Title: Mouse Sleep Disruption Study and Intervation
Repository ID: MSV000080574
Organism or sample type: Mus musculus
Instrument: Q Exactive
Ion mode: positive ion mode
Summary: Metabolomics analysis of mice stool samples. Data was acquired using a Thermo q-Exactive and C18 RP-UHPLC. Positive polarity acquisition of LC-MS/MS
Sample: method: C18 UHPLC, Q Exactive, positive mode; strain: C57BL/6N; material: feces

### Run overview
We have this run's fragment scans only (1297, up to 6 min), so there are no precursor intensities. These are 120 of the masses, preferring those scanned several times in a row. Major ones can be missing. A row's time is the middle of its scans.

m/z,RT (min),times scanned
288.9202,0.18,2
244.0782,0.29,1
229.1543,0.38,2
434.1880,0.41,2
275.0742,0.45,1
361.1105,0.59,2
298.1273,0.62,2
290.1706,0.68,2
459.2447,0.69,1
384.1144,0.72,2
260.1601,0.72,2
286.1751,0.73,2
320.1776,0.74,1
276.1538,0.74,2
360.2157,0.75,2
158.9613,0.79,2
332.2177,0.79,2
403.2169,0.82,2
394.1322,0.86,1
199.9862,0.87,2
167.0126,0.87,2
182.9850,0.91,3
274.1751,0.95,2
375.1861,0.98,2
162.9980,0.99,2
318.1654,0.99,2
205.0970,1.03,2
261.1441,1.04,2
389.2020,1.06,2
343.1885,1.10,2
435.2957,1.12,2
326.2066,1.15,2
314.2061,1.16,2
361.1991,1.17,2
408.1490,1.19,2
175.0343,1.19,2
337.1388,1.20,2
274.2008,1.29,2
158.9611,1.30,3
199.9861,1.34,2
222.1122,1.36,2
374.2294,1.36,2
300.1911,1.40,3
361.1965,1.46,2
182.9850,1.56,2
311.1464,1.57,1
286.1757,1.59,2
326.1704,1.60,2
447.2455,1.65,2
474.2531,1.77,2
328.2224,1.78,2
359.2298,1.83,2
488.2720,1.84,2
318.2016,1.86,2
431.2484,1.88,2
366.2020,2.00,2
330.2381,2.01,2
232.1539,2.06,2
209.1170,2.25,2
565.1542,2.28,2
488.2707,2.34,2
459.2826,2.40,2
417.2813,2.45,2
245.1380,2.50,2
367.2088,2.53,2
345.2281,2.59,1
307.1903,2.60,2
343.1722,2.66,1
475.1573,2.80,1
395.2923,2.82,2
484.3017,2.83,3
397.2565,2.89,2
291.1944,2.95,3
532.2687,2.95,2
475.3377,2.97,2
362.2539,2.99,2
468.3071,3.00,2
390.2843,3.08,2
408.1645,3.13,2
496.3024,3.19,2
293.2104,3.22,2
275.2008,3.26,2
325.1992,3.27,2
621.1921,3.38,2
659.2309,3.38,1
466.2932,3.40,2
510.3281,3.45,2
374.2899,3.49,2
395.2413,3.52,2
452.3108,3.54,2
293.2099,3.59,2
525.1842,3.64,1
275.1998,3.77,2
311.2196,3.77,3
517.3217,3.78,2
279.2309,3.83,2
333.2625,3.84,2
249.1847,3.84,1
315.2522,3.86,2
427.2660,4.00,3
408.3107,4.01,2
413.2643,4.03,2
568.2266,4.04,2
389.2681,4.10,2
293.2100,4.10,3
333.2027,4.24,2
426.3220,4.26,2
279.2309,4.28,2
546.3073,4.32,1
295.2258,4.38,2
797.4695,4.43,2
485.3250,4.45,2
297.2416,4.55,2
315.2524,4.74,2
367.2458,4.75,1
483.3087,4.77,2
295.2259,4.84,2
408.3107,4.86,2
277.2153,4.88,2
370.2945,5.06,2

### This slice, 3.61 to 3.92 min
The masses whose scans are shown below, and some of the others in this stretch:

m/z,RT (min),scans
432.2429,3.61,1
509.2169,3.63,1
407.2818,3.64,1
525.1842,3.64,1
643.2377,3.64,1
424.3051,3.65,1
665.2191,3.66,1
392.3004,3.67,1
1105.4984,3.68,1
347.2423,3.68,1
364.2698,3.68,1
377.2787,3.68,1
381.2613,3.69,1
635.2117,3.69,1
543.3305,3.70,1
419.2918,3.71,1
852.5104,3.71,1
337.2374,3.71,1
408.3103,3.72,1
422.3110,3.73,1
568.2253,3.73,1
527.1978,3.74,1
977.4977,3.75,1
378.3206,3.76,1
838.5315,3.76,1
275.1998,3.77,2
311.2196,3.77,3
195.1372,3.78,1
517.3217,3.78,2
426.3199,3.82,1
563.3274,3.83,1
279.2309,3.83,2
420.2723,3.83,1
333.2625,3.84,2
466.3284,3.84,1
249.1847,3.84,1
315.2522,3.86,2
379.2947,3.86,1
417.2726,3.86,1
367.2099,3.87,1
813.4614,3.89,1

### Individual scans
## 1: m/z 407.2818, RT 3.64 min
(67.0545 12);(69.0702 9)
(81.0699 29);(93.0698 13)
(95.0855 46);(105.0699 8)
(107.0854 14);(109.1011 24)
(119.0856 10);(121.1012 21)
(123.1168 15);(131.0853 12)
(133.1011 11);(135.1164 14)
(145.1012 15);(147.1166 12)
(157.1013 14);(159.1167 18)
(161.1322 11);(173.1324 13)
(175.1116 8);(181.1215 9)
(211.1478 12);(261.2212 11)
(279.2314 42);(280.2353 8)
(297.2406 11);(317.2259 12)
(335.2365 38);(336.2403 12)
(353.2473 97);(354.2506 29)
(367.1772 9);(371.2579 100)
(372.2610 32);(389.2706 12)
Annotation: C24H39O5+; most likely C24H38O5 as [M+H]+. No structure assigned. Likely class: Steroids and steroid derivatives.
Assigned peaks:
  67.0545 = C5H7+
  69.0702 = C5H9+
  81.0699 = C6H9+
  93.0698 = C7H9+
  95.0855 = C7H11+
  105.0699 = C8H9+
  107.0854 = C8H11+
  109.1011 = C8H13+
  119.0856 = C9H11+
  121.1012 = C9H13+
  123.1168 = C9H15+
  131.0853 = C10H11+
  133.1011 = C10H13+
  135.1164 = C10H15+
  145.1012 = C11H13+
  147.1166 = C11H15+
  157.1013 = C12H13+
  159.1167 = C12H15+
  161.1322 = C12H17+
  173.1324 = C13H17+
  175.1116 = C12H15O+
  181.1215 = C11H17O2+
  211.1478 = C16H19+
  261.2212 = C18H29O+
  279.2314 = C18H31O2+
  297.2406 = C18H33O3+
  317.2259 = C24H29+
  335.2365 = C24H31O+
  353.2473 = C24H33O2+ (3 H2O lost)
  371.2579 = C24H35O3+ (2 H2O lost)
  389.2706 = C24H37O4+ (H2O lost)

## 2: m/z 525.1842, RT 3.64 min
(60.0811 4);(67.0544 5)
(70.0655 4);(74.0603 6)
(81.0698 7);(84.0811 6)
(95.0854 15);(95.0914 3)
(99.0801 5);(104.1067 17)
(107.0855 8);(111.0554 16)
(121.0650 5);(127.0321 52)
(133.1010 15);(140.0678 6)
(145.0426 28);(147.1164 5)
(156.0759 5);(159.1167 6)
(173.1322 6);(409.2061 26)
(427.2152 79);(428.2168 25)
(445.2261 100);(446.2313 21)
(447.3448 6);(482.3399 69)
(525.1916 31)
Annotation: Losses from the precursor: SO3 to 445.2261. By mass alone: 173.1322 C13H17+, 159.1167 C12H15+, 147.1164 C11H15+, 133.1010 C10H13+, 111.0554 C5H7N2O+, 107.0855 C8H11+, 104.1067 C5H14NO+, 95.0854 C7H11+, 84.0811 C5H10N+, 81.0698 C6H9+, 74.0603 C3H8NO+, 67.0544 C5H7+.

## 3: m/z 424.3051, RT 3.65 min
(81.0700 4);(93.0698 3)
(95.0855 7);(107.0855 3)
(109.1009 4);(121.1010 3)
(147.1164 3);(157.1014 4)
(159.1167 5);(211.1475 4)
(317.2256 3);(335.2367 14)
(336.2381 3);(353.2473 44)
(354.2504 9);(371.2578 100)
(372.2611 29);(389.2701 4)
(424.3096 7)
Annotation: Elutes with scan 1, and together they fit one molecule, C24H38O5, as [M+H]+ there and [M+NH4]+ here. Likely 3-Dehydrocholic acid, CC(CCC(=O)O)C1CCC2C3C(O)CC4CC(=O)CCC4(C)C3CC(O)C12C or a close isomer (C24H38O5, [M+NH4]+). Likely class: Steroids and steroid derivatives.
Assigned peaks:
  81.0700 = C6H9+
  95.0855 = C7H11+
  109.1009 = C8H13+
  159.1167 = C12H15+
  335.2367 = C24H31O+
  353.2473 = C24H33O2+
  371.2578 = C24H35O3+ (2 H2O + NH3 lost)
  424.3096 = precursor
Structure candidates for C24H38O5 [M+NH4]+, most likely first:
  3-Dehydrocholic acid, CC(CCC(=O)O)C1CCC2C3C(O)CC4CC(=O)CCC4(C)C3CC(O)C12C 0.39
  not listed 0.61

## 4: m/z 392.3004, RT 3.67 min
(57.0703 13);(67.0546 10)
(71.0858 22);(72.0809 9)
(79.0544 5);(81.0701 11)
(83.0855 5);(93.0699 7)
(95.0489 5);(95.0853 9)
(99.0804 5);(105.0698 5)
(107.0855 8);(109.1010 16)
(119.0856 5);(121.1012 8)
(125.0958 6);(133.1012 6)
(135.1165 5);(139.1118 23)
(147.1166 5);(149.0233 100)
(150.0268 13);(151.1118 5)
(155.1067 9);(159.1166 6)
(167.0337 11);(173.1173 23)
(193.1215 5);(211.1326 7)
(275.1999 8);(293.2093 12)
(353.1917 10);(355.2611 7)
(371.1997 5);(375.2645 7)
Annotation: By mass alone: 159.1166 C12H15+, 133.1012 C10H13+, 121.1012 C9H13+, 119.0856 C9H11+, 109.1010 C8H13+, 107.0855 C8H11+, 95.0853 C7H11+, 93.0699 C7H9+, 83.0855 C6H11+, 81.0701 C6H9+, 79.0544 C6H7+, 72.0809 C4H10N+, 71.0858 C5H11+, 67.0546 C5H7+, 57.0703 C4H9+.

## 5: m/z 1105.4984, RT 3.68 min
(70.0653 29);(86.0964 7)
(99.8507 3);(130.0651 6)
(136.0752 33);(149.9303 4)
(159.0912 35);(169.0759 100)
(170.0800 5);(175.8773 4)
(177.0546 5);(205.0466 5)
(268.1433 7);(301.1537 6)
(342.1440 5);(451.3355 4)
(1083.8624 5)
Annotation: Ion formula probably C55H69N12O13+. This scan alone may not settle the call.
Assigned peaks:
  70.0653 = C4H8N+
  86.0964 = C5H12N+
  130.0651 = C9H8N+
  136.0752 = C8H10NO+
  159.0912 = C10H11N2+
  169.0759 = C11H9N2+
  177.0546 = C10H9O3+
  268.1433 = C16H18N3O+

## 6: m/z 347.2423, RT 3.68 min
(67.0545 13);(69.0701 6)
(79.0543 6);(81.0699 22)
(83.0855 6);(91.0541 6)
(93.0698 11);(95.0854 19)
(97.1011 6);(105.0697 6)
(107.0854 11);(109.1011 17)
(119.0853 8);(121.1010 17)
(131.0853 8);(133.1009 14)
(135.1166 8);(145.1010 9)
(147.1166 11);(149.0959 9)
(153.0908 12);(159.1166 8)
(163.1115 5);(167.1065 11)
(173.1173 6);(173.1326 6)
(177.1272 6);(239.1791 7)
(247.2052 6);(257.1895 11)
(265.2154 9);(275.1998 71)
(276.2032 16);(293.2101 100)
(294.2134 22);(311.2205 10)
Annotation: C18H35O6+; most likely C18H34O6 as [M+H]+. No structure assigned. Likely class: Fatty Acyls.
Assigned peaks:
  67.0545 = C5H7+
  69.0701 = C5H9+
  79.0543 = C6H7+
  81.0699 = C6H9+
  83.0855 = C6H11+
  91.0541 = C7H7+
  93.0698 = C7H9+
  95.0854 = C7H11+
  97.1011 = C7H13+
  105.0697 = C8H9+
  107.0854 = C8H11+
  109.1011 = C8H13+
  119.0853 = C9H11+
  121.1010 = C9H13+
  131.0853 = C10H11+
  133.1009 = C10H13+
  135.1166 = C10H15+
  145.1010 = C11H13+
  147.1166 = C11H15+
  149.0959 = C10H13O+
  153.0908 = C9H13O2+
  159.1166 = C12H15+
  163.1115 = C11H15O+
  167.1065 = C10H15O2+
  173.1173 = C9H17O3+
  173.1326 = C13H17+
  177.1272 = C12H17O+
  247.2052 = C17H27O+
  257.1895 = C18H25O+
  265.2154 = C17H29O2+
  275.1998 = C18H27O2+
  293.2101 = C18H29O3+ (3 H2O lost)
  311.2205 = C18H31O4+ (2 H2O lost)

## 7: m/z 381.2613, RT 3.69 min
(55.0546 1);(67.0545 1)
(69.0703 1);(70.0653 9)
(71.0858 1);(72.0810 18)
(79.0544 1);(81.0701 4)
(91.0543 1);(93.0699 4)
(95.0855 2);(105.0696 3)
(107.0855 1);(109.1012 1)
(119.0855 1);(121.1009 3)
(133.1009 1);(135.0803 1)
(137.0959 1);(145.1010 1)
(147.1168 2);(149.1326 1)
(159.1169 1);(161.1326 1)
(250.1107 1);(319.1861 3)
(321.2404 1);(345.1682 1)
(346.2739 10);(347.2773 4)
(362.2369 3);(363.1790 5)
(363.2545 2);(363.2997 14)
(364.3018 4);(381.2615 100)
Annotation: By mass alone: 161.1326 C12H17+, 159.1169 C12H15+, 149.1326 C11H17+, 147.1168 C11H15+, 145.1010 C11H13+, 133.1009 C10H13+, 121.1009 C9H13+, 119.0855 C9H11+, 109.1012 C8H13+, 107.0855 C8H11+, 105.0696 C8H9+, 95.0855 C7H11+, 93.0699 C7H9+, 91.0543 C7H7+, 81.0701 C6H9+, 79.0544 C6H7+, 72.0810 C4H10N+, 71.0858 C5H11+, 70.0653 C4H8N+, 69.0703 C5H9+, 67.0545 C5H7+, 55.0546 C4H7+.

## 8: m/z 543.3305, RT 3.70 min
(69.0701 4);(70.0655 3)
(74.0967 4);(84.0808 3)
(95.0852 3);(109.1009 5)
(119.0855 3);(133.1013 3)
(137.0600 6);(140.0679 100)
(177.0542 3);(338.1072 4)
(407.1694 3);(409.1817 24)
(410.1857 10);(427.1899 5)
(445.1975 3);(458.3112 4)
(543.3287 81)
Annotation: Ion formula C30H48NaO7+; adduct and structure open. This ion alone may not settle the call. Some main peaks are unassigned, so the spectrum may be mixed.

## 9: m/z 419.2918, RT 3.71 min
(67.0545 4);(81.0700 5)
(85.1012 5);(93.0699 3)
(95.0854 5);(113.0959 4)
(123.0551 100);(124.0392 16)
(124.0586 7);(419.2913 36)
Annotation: Ion formula probably C29H39O2+. Possibly formed in the source. Some main peaks are unassigned, so the spectrum may be mixed.

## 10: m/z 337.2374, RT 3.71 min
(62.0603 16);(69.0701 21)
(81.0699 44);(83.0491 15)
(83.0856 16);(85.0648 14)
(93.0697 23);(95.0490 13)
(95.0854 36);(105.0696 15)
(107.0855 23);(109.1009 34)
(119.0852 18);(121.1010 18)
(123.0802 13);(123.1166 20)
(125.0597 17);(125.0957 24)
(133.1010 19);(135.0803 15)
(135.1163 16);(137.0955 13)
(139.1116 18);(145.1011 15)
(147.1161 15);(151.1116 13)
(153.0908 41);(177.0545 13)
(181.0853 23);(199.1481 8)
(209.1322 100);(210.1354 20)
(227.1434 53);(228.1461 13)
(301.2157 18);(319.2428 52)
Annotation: Ion formula C20H33O4+; adduct and structure open. This scan alone may not settle the call.
Assigned peaks:
  69.0701 = C5H9+
  81.0699 = C6H9+
  83.0491 = C5H7O+
  83.0856 = C6H11+
  85.0648 = C5H9O+
  93.0697 = C7H9+
  95.0490 = C6H7O+
  95.0854 = C7H11+
  105.0696 = C8H9+
  107.0855 = C8H11+
  109.1009 = C8H13+
  119.0852 = C9H11+
  121.1010 = C9H13+
  123.0802 = C8H11O+
  123.1166 = C9H15+
  125.0597 = C7H9O2+
  125.0957 = C8H13O+
  133.1010 = C10H13+
  135.0803 = C9H11O+
  135.1163 = C10H15+
  137.0955 = C9H13O+
  139.1116 = C9H15O+
  145.1011 = C11H13+
  147.1161 = C11H15+
  151.1116 = C10H15O+
  153.0908 = C9H13O2+
  177.0545 = C10H9O3+
  181.0853 = C10H13O3+
  301.2157 = C20H29O2+ (2 H2O lost)

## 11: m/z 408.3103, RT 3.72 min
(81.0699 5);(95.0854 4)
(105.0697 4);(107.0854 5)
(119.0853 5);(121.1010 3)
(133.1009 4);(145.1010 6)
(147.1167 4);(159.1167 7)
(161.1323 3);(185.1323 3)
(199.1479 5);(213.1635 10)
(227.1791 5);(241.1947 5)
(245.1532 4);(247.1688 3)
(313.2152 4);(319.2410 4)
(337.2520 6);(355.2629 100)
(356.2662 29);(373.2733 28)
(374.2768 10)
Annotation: Tentatively 7alpha-hydroxy-3-oxo-5beta-cholan-24-oate, CC(CCC(=O)O)C1CCC2C3C(O)CC4CC(=O)CCC4(C)C3CCC12C or a related isomer (C24H38O4, [M+NH4]+). Likely class: Steroids and steroid derivatives.
Assigned peaks:
  81.0699 = C6H9+
  95.0854 = C7H11+
  105.0697 = C8H9+
  107.0854 = C8H11+
  119.0853 = C9H11+
  133.1009 = C10H13+
  145.1010 = C11H13+
  147.1167 = C11H15+
  159.1167 = C12H15+
  199.1479 = C15H19+
  213.1635 = C16H21+
  319.2410 = C24H31+
  337.2520 = C24H33O+
  355.2629 = C24H35O2+ (2 H2O + NH3 lost)
  373.2733 = C24H37O3+ (H2O + NH3 lost)

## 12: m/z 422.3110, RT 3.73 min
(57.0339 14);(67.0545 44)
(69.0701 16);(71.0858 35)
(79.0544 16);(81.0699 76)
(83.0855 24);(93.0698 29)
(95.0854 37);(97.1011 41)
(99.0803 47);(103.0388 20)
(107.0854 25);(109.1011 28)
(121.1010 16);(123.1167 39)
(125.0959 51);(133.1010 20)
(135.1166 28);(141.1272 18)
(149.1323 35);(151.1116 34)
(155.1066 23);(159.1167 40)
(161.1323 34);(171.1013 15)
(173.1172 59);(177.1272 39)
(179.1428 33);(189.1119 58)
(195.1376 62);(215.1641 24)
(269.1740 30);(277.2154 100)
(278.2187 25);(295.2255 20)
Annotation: Likely the lipid MG 18:1;O3 (C21H40O7, [M+NH4]+).
Assigned peaks:
  57.0339 = C3H5O+
  67.0545 = C5H7+
  69.0701 = C5H9+
  71.0858 = C5H11+
  79.0544 = C6H7+
  81.0699 = C6H9+
  83.0855 = C6H11+
  93.0698 = C7H9+
  95.0854 = C7H11+
  97.1011 = C7H13+
  99.0803 = C6H11O+
  103.0388 = C4H7O3+
  107.0854 = C8H11+
  109.1011 = C8H13+
  121.1010 = C9H13+
  123.1167 = C9H15+
  125.0959 = C8H13O+
  133.1010 = C10H13+
  135.1166 = C10H15+
  141.1272 = C9H17O+
  149.1323 = C11H17+
  151.1116 = C10H15O+
  155.1066 = C9H15O2+
  159.1167 = C12H15+
  161.1323 = C12H17+
  171.1013 = C9H15O3+
  173.1172 = C9H17O3+
  177.1272 = C12H17O+
  179.1428 = C12H19O+
  189.1119 = C9H17O4+
  195.1376 = C12H19O2+
  215.1641 = C12H23O3+
  277.2154 = C18H29O2+
  295.2255 = C18H31O3+

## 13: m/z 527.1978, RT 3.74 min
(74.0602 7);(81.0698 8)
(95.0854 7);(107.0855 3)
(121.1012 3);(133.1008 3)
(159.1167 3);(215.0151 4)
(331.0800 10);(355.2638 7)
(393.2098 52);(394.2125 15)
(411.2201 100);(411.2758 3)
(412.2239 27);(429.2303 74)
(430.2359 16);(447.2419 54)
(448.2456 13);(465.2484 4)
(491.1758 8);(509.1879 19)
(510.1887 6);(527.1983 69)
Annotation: Candidate ion formulas, none certain: C23H35N4O6S2+, score 0.09. Losses from the precursor: H2O to 509.1879, SO3 to 447.2419. By mass alone: 95.0854 C7H11+, 81.0698 C6H9+, 74.0602 C3H8NO+.

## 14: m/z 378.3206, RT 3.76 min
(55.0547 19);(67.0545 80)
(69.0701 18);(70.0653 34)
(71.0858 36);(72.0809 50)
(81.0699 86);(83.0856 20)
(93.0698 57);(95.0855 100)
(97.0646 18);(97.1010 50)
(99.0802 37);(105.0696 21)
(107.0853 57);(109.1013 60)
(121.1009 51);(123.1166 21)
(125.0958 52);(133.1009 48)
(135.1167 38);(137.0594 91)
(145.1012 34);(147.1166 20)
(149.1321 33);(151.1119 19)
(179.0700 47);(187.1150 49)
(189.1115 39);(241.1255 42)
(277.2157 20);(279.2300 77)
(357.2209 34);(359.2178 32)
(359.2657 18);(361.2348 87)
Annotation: Ion formula probably C20H44NO5+. This scan alone may not settle the call.
Assigned peaks:
  55.0547 = C4H7+
  67.0545 = C5H7+
  69.0701 = C5H9+
  71.0858 = C5H11+
  81.0699 = C6H9+
  83.0856 = C6H11+
  93.0698 = C7H9+
  95.0855 = C7H11+
  97.0646 = C6H9O+
  97.1010 = C7H13+
  99.0802 = C6H11O+
  105.0696 = C8H9+
  107.0853 = C8H11+
  109.1013 = C8H13+
  121.1009 = C9H13+
  123.1166 = C9H15+
  125.0958 = C8H13O+
  133.1009 = C10H13+
  135.1167 = C10H15+
  137.0594 = C8H9O2+
  145.1012 = C11H13+
  147.1166 = C11H15+
  149.1321 = C11H17+
  151.1119 = C10H15O+
  189.1115 = C9H17O4+
  279.2300 = C18H31O2+

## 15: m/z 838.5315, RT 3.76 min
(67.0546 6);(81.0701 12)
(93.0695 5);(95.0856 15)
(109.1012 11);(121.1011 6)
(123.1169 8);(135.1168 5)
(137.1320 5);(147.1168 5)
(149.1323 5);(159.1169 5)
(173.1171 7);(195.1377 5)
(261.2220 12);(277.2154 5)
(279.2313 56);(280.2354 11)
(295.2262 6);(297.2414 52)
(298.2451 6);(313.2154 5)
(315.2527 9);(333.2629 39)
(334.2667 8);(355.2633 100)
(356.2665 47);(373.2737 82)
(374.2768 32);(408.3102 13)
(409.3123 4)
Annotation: By mass alone: 159.1169 C12H15+, 135.1168 C10H15+, 123.1169 C9H15+, 121.1011 C9H13+, 109.1012 C8H13+, 95.0856 C7H11+, 81.0701 C6H9+, 67.0546 C5H7+.

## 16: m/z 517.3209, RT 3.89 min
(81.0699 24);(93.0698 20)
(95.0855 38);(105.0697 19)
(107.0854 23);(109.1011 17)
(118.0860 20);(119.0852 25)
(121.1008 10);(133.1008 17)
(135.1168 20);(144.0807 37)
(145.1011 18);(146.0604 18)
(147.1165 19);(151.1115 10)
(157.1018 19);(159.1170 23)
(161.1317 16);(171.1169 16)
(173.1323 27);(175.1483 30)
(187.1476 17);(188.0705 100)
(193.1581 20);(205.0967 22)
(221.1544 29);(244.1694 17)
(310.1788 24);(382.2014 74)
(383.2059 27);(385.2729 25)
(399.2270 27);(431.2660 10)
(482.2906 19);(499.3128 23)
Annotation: Losses from the precursor: H2O to 499.3128. By mass alone: 173.1323 C13H17+, 171.1169 C13H15+, 159.1170 C12H15+, 157.1018 C12H13+, 147.1165 C11H15+, 145.1011 C11H13+, 144.0807 C10H10N+, 135.1168 C10H15+, 133.1008 C10H13+, 121.1008 C9H13+, 119.0852 C9H11+, 118.0860 C5H12NO2+, 109.1011 C8H13+, 107.0854 C8H11+, 105.0697 C8H9+, 95.0855 C7H11+, 93.0698 C7H9+, 81.0699 C6H9+.

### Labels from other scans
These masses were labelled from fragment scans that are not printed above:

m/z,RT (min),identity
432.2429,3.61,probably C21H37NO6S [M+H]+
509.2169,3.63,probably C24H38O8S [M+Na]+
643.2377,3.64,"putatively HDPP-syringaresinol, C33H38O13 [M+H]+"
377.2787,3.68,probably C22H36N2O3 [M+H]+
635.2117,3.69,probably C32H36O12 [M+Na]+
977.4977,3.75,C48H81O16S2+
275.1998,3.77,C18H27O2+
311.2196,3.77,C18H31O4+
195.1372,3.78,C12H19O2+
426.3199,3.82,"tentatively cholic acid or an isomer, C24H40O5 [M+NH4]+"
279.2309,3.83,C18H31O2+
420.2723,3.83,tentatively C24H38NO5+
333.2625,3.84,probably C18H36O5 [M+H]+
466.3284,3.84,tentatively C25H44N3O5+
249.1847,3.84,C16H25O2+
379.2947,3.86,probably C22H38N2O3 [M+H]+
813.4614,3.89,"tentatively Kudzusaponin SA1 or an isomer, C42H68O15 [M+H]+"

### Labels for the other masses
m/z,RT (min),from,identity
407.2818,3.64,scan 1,probably C24H38O5 [M+H]+
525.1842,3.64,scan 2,unknown
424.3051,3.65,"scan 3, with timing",probably [M+NH4]+ of the molecule that gives 407.2818 (C24H38O5)
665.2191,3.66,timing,probably [M+Na]+ of the molecule that gives 643.2377 (putatively HDPP-syringaresinol)
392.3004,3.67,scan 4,unknown
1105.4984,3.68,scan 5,tentatively C55H69N12O13+
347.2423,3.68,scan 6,probably C18H34O6 [M+H]+
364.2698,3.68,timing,probably [M+NH4]+ of the molecule that gives 347.2423 (C18H34O6)
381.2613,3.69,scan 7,unknown
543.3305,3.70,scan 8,probably C30H48NaO7+ (the spectrum may be mixed)
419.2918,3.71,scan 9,tentatively C29H39O2+ (the spectrum may be mixed)
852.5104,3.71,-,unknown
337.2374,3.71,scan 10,probably C20H33O4+
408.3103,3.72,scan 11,"tentatively 7alpha-hydroxy-3-oxo-5beta-cholan-24-oate or an isomer, C24H38O4 [M+NH4]+"
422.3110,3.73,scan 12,"likely MG 18:1;O3, C21H40O7 [M+NH4]+"
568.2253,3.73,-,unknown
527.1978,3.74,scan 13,unknown
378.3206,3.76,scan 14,tentatively C20H44NO5+
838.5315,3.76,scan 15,unknown
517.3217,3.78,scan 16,unknown
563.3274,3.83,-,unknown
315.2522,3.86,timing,probably [M+H-H2O]+ of the molecule that gives 333.2625 (C18H36O5)
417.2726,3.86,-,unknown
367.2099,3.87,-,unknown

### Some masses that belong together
- At 3.64 min, 2 masses probably come from one molecule, C24H38O5: 407.2818 [M+H]+ and 424.3051 [M+NH4]+.
- At 3.64 min, 2 masses probably come from one molecule, putatively HDPP-syringaresinol (C33H38O13): 643.2377 [M+H]+ and 665.2191 [M+Na]+.
- At 3.68 min, 2 masses probably come from one molecule, C18H34O6: 347.2423 [M+H]+ and 364.2698 [M+NH4]+.
- At 3.84 min, 2 masses probably come from one molecule, C18H36O5: 333.2625 [M+H]+ and 315.2522 [M+H-H2O]+.